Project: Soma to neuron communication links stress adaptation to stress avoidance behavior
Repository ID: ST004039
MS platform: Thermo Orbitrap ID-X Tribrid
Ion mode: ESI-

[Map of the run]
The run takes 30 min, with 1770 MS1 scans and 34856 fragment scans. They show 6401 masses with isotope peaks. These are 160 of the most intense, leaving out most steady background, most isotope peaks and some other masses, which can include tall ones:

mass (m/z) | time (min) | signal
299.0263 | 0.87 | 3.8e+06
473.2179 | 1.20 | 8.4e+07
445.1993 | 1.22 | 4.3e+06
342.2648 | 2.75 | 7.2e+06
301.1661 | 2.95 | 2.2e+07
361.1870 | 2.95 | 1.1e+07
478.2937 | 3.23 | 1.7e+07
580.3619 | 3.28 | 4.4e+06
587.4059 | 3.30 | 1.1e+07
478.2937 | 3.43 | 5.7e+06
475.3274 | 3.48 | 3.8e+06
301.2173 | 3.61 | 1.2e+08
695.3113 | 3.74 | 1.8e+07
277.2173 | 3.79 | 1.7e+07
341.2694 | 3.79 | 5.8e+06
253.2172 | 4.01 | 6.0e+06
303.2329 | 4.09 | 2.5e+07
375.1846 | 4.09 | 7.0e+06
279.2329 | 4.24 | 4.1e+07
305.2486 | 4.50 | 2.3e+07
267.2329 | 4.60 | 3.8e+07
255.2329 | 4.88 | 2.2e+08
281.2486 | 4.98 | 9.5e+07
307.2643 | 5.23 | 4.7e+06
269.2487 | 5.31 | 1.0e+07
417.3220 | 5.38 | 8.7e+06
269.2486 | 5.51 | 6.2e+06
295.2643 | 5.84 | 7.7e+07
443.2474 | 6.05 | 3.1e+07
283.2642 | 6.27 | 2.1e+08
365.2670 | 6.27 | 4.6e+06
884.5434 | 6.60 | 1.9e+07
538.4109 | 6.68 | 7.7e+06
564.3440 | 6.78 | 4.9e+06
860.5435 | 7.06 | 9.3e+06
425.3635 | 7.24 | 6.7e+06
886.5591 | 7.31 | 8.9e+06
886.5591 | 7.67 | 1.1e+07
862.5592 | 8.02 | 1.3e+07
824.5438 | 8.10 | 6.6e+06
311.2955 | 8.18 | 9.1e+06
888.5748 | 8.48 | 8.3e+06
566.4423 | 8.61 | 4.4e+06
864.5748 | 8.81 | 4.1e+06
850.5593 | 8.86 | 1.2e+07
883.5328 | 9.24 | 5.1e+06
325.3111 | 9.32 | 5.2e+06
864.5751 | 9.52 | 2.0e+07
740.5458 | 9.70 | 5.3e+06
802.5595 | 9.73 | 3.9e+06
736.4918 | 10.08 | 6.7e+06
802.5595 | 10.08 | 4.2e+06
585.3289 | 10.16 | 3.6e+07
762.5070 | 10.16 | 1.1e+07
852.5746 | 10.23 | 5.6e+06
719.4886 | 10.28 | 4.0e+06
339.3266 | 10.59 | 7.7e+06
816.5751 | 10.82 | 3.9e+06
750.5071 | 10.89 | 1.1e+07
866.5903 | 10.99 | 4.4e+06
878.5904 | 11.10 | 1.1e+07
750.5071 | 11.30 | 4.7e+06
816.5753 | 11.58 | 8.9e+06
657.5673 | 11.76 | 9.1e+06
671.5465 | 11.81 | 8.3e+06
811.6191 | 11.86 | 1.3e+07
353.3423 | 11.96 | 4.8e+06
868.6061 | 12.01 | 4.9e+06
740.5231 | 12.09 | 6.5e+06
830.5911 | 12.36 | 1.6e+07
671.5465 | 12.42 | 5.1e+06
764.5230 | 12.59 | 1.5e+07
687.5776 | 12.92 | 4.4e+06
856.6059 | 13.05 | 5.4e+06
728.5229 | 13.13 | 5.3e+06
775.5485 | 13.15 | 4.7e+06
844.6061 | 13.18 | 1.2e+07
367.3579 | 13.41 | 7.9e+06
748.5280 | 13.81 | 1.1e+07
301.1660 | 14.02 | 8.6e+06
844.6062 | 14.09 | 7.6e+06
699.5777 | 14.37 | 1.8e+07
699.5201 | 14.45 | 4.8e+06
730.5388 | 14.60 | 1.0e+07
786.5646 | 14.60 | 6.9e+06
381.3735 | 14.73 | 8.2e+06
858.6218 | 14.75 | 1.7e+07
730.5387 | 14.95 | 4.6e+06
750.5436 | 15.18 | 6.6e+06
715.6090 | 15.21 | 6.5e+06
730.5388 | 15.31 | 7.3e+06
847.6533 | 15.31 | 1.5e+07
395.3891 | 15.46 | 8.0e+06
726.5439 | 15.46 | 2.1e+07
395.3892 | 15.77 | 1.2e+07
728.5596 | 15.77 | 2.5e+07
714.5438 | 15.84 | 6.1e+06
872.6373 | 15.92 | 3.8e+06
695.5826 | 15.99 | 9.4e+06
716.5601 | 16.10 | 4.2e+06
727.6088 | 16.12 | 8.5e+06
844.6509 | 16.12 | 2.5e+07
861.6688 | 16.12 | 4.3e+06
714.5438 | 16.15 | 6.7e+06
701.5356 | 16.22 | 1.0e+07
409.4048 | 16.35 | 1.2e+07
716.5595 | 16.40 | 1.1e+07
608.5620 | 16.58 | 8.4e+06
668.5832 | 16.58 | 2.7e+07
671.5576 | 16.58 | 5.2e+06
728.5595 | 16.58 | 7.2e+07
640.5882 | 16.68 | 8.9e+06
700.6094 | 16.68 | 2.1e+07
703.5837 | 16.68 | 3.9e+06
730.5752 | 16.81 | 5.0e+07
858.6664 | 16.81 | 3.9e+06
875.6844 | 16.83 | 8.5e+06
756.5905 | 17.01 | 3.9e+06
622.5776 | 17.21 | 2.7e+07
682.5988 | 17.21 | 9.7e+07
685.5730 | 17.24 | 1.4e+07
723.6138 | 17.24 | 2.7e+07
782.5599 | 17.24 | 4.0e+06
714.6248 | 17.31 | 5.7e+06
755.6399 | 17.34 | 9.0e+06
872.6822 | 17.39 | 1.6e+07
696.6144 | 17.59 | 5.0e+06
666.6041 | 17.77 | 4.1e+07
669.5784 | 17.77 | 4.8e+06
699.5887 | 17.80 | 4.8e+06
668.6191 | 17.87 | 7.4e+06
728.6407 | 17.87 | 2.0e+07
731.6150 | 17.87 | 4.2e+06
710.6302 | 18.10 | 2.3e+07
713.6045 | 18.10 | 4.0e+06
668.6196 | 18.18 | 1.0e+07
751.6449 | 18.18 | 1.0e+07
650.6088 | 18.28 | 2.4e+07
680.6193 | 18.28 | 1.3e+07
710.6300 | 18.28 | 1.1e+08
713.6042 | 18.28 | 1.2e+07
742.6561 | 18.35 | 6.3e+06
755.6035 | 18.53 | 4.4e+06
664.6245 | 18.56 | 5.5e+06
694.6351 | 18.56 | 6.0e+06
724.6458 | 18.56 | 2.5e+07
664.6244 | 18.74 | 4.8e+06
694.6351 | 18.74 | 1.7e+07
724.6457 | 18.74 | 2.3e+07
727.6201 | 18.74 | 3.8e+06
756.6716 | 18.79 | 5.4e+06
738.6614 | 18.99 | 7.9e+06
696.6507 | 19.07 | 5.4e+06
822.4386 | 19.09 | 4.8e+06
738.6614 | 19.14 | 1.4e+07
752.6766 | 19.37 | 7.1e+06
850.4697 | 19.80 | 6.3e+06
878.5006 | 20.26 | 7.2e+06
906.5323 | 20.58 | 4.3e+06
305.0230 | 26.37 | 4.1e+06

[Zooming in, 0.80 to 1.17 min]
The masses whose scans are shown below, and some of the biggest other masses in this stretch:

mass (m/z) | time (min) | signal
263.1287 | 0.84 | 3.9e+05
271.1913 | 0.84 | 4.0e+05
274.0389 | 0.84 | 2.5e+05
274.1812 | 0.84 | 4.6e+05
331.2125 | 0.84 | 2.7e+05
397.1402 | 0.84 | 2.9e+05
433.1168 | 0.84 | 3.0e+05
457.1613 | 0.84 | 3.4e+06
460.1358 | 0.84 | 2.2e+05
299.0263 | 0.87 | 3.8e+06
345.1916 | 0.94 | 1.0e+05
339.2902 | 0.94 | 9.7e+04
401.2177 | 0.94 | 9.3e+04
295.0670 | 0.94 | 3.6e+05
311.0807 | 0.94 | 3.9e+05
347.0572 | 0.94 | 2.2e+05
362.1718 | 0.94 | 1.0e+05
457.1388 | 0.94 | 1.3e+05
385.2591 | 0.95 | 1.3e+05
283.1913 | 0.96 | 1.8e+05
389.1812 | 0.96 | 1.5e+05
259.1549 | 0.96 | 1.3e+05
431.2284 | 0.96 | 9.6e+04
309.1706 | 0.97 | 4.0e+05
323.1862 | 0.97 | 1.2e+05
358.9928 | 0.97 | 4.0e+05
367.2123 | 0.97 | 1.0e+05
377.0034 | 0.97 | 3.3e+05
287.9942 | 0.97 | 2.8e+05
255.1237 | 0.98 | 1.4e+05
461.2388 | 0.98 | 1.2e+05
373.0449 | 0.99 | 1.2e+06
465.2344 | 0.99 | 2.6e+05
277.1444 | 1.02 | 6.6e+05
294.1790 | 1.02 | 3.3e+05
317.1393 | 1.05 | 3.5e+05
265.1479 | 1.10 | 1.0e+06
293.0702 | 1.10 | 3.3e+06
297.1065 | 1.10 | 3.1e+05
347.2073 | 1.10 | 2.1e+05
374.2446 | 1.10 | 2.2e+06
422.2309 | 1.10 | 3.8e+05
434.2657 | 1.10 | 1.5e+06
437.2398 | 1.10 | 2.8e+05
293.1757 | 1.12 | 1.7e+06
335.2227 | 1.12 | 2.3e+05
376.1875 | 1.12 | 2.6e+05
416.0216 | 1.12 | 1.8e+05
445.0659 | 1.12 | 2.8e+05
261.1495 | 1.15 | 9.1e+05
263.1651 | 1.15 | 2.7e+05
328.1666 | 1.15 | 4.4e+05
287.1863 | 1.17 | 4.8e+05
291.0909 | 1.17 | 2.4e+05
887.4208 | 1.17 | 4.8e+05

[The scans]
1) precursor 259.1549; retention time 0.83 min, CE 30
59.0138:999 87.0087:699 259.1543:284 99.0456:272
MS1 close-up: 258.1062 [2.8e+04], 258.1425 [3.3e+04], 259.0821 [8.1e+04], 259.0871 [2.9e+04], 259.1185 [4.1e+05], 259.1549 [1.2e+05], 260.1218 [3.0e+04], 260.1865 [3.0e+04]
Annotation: The ion is C13H23O5-.
Fragment ions:
  59.0138 C2H3O2-
  87.0087 C3H3O3- (C10H20O2 lost)
  99.0456 C5H7O2- (C8H16O3 lost)
  259.1543 C13H23O5- precursor

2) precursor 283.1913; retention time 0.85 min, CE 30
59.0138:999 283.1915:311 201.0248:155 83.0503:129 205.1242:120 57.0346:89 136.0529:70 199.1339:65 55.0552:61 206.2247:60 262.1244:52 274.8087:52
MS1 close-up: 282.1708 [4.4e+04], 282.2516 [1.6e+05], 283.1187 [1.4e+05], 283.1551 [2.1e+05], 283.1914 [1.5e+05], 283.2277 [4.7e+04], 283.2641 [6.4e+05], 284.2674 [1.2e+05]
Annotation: Best ion formula, uncertain: C16H27O4-. The spectrum may be mixed.
Fragment ions:
  55.0552 C4H7-
  57.0346 C3H5O-
  59.0138 C2H3O2-
  83.0503 C5H7O-
  199.1339 C11H19O3- (C5H8O lost)
  205.1242 C13H17O2-
  283.1915 C16H27O4- precursor

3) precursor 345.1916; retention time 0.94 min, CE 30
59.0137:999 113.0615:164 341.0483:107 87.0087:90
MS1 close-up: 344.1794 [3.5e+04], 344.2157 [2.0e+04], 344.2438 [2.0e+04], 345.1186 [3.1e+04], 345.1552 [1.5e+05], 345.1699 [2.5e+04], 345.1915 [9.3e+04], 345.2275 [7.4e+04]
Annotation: The ion is C17H29O7-.
Fragment ions:
  59.0137 C2H3O2-
  87.0087 C3H3O3-
  113.0615 C6H9O2-

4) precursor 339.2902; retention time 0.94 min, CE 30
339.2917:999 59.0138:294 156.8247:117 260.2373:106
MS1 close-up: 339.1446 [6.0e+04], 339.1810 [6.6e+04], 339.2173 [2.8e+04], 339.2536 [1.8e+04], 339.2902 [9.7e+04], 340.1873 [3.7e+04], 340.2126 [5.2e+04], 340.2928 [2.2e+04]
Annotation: The ion is C21H39O3-.
Fragment ions:
  59.0138 C2H3O2-
  339.2917 C21H39O3- precursor

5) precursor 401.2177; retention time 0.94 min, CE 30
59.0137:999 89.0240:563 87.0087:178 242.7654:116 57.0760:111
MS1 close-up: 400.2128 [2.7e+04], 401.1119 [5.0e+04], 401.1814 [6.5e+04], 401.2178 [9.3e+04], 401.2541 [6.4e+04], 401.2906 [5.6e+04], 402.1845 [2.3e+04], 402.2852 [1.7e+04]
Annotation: The ion is C20H33O8-.
Fragment ions:
  59.0137 C2H3O2-
  87.0087 C3H3O3-
  89.0240 C3H5O3-

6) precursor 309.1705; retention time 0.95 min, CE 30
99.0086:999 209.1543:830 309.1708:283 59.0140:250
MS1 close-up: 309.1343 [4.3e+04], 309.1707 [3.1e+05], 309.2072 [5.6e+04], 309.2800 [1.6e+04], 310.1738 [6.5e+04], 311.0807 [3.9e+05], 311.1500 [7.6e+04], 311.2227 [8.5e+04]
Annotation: Best ion formula, uncertain: C17H25O5-.
Fragment ions:
  59.0140 C2H3O2-
  99.0086 C4H3O3-
  209.1543 C13H21O2- (C4H4O3 lost)
  309.1708 C17H25O5- precursor

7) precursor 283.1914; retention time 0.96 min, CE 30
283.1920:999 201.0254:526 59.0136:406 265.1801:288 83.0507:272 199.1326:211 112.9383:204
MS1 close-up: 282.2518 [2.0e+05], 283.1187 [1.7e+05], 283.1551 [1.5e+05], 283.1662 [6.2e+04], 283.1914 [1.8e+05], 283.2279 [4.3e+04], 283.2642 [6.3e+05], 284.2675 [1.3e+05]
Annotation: The ion is C16H27O4-. A better scan would help confirm this. The spectrum may be mixed.
Fragment ions:
  59.0136 C2H3O2-
  83.0507 C5H7O-
  265.1801 C16H25O3- (H2O lost)
  283.1920 C16H27O4- precursor

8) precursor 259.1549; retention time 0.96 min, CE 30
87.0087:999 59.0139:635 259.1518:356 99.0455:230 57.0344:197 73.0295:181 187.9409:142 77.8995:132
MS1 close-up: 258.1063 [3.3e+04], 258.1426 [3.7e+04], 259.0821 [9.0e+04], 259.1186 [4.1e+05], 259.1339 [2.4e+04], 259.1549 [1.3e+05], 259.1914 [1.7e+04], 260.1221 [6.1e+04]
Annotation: The ion is C13H23O5-.
Fragment ions:
  57.0344 C3H5O-
  59.0139 C2H3O2-
  73.0295 C3H5O2- (C10H18O3 lost)
  87.0087 C3H3O3- (C10H20O2 lost)
  99.0455 C5H7O2- (C8H16O3 lost)

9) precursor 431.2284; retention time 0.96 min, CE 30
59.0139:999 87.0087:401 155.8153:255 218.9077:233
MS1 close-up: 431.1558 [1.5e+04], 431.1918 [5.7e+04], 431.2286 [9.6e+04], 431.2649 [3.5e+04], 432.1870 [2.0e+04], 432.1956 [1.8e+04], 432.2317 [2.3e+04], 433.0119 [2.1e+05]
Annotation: Best ion formula, uncertain: C21H35O9-. The spectrum may be mixed.
Fragment ions:
  59.0139 C2H3O2-
  87.0087 C3H3O3-

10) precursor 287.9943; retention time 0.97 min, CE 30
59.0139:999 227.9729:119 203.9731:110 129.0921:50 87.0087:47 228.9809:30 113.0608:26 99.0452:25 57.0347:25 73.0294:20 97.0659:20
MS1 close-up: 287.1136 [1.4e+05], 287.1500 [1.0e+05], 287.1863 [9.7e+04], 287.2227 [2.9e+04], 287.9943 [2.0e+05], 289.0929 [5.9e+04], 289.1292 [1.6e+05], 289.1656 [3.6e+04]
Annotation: Precursor loses C2H4O2 to 227.9729. Formula candidates: C8H8N3O5P2- 0.15. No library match.

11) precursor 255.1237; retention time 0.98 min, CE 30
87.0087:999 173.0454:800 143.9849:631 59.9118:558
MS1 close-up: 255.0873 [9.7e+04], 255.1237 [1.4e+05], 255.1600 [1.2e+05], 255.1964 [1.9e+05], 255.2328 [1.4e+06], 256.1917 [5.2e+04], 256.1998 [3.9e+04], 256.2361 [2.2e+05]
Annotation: Best ion formula, uncertain: C13H19O5-. The spectrum may be mixed.
Fragment ions:
  87.0087 C3H3O3- (C10H16O2 lost)
  173.0454 C7H9O5- (C6H10 lost)

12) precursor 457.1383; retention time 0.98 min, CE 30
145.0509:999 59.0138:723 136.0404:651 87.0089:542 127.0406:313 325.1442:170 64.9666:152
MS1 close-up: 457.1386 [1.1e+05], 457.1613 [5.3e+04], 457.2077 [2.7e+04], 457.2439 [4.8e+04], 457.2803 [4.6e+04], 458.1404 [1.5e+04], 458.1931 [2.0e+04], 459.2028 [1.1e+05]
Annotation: No confident formula. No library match. The spectrum may be mixed.

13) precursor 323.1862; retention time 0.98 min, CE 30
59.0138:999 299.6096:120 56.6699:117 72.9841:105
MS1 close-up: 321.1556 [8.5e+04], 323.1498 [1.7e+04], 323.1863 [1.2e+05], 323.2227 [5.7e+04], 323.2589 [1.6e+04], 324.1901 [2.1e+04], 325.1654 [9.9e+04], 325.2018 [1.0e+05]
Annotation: The ion is C18H27O5-. A better scan would help confirm this.
Fragment ions:
  59.0138 C2H3O2-

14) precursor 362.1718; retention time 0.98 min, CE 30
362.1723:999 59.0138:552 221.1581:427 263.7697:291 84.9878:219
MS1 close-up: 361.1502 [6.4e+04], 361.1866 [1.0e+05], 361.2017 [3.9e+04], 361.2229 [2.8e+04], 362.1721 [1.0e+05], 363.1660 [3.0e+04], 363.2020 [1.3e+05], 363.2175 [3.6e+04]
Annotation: Best ion formula, uncertain: C18H24N3O5-. A better scan would help confirm this.

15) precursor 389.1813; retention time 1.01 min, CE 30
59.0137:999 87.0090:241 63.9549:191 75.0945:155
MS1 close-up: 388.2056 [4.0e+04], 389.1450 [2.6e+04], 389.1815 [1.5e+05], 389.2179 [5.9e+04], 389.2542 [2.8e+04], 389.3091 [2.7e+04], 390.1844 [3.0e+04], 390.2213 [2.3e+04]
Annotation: The ion is C18H29O9-.
Fragment ions:
  59.0137 C2H3O2-
  87.0090 C3H3O3-

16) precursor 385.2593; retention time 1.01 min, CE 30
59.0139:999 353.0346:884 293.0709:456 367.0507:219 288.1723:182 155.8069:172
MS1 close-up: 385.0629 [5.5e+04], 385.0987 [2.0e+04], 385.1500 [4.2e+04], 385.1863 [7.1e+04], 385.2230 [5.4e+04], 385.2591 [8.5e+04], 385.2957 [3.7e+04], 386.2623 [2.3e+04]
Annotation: The ion is C21H37O6-. A better scan would help confirm this. Much of the strong signal is not assigned to this ion. The spectrum may be mixed.

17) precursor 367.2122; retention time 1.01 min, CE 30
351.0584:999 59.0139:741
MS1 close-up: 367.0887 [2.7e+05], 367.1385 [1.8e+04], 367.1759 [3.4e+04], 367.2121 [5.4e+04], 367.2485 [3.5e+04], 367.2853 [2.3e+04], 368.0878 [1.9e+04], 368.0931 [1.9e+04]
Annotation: The ion is C20H31O6-. This ion alone may not settle the call. The spectrum may be mixed.

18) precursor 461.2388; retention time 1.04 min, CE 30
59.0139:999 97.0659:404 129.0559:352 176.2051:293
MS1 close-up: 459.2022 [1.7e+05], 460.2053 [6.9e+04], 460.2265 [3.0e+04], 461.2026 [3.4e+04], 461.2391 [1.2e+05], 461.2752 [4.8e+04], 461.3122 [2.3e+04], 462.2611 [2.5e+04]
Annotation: The ion is C22H37O10-.
Fragment ions:
  59.0139 C2H3O2-
  97.0659 C6H9O-
  129.0559 C6H9O3-

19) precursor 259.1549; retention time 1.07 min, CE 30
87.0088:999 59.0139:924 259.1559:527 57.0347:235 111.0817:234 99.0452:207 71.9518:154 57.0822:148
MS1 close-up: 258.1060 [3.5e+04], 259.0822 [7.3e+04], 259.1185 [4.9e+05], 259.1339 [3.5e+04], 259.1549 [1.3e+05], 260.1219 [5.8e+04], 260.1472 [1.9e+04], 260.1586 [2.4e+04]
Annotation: The ion is C13H23O5-.
Fragment ions:
  57.0347 C3H5O-
  59.0139 C2H3O2-
  87.0088 C3H3O3- (C10H20O2 lost)
  99.0452 C5H7O2- (C8H16O3 lost)
  111.0817 C7H11O- (C6H12O4 lost)
  259.1559 C13H23O5- precursor

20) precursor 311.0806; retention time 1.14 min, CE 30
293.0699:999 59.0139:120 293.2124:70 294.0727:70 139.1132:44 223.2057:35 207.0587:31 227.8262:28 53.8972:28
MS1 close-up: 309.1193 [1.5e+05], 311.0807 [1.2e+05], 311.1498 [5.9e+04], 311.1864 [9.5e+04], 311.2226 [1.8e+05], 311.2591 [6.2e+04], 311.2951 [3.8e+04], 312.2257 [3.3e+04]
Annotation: Precursor loses H2O to 293.0699. Formula candidates: C14H16ClN2O4- 0.14. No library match. The spectrum may be mixed.

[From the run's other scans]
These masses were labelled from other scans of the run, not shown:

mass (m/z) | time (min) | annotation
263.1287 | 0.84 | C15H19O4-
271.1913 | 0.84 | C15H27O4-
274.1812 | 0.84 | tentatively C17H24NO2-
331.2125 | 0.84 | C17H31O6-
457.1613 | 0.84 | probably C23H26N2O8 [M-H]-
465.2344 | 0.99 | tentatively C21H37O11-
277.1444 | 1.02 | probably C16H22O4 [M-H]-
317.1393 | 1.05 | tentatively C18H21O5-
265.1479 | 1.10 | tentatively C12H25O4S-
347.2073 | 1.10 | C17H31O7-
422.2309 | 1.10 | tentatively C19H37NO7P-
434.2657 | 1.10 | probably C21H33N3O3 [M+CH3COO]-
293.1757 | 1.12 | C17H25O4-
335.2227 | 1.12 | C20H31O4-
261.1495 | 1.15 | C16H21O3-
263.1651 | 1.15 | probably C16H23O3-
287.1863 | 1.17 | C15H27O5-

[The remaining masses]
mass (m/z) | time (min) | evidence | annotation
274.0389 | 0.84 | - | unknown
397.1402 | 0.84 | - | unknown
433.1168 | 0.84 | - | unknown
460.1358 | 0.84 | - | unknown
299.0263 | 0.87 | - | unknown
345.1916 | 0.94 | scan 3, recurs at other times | C17H29O7- (perhaps background, or a peak's tail)
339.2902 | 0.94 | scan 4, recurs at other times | C21H39O3- (perhaps background, or a peak's tail)
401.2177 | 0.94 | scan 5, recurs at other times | C20H33O8- (perhaps background, or a peak's tail)
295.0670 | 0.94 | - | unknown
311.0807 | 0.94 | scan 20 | unknown
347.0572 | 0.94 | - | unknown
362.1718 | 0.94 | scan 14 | tentatively C18H24N3O5-
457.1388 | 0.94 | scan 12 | unknown
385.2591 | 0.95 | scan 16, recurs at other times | probably C21H37O6- (the spectrum may be mixed) (perhaps background, or a peak's tail)
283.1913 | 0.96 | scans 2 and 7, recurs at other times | tentatively C16H27O4- (the spectrum may be mixed) (perhaps background, or a peak's tail)
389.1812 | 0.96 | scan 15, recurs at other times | C18H29O9- (perhaps background, or a peak's tail)
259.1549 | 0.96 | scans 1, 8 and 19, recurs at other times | C13H23O5- (perhaps background, or a peak's tail)
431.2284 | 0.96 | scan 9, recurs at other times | tentatively C21H35O9- (the spectrum may be mixed) (perhaps background, or a peak's tail)
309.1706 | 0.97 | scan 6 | tentatively C17H25O5-
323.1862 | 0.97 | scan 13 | probably C18H27O5-
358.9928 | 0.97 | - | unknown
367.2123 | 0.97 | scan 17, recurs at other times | probably C20H31O6- (the spectrum may be mixed) (perhaps background, or a peak's tail)
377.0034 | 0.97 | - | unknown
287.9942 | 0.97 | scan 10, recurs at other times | unknown (perhaps background, or a peak's tail)
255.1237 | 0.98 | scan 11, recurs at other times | tentatively C13H19O5- (the spectrum may be mixed) (perhaps background, or a peak's tail)
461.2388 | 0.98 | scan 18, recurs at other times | C22H37O10- (perhaps background, or a peak's tail)
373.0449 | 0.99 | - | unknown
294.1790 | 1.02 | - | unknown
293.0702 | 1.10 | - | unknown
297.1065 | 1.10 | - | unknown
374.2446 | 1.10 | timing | probably [M-H]- of the molecule that gives 434.2657 (C21H33N3O3)
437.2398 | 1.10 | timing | probably [M+NO3]- of the molecule that gives 434.2657 (C21H33N3O3)
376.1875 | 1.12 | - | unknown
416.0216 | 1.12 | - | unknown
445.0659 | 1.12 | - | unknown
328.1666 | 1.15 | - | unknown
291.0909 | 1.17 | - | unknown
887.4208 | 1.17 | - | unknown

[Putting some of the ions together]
- At 1.10 min, 3 masses probably come from one molecule, C21H33N3O3: 434.2657 [M+CH3COO]-, 374.2446 [M-H]- and 437.2398 [M+NO3]-.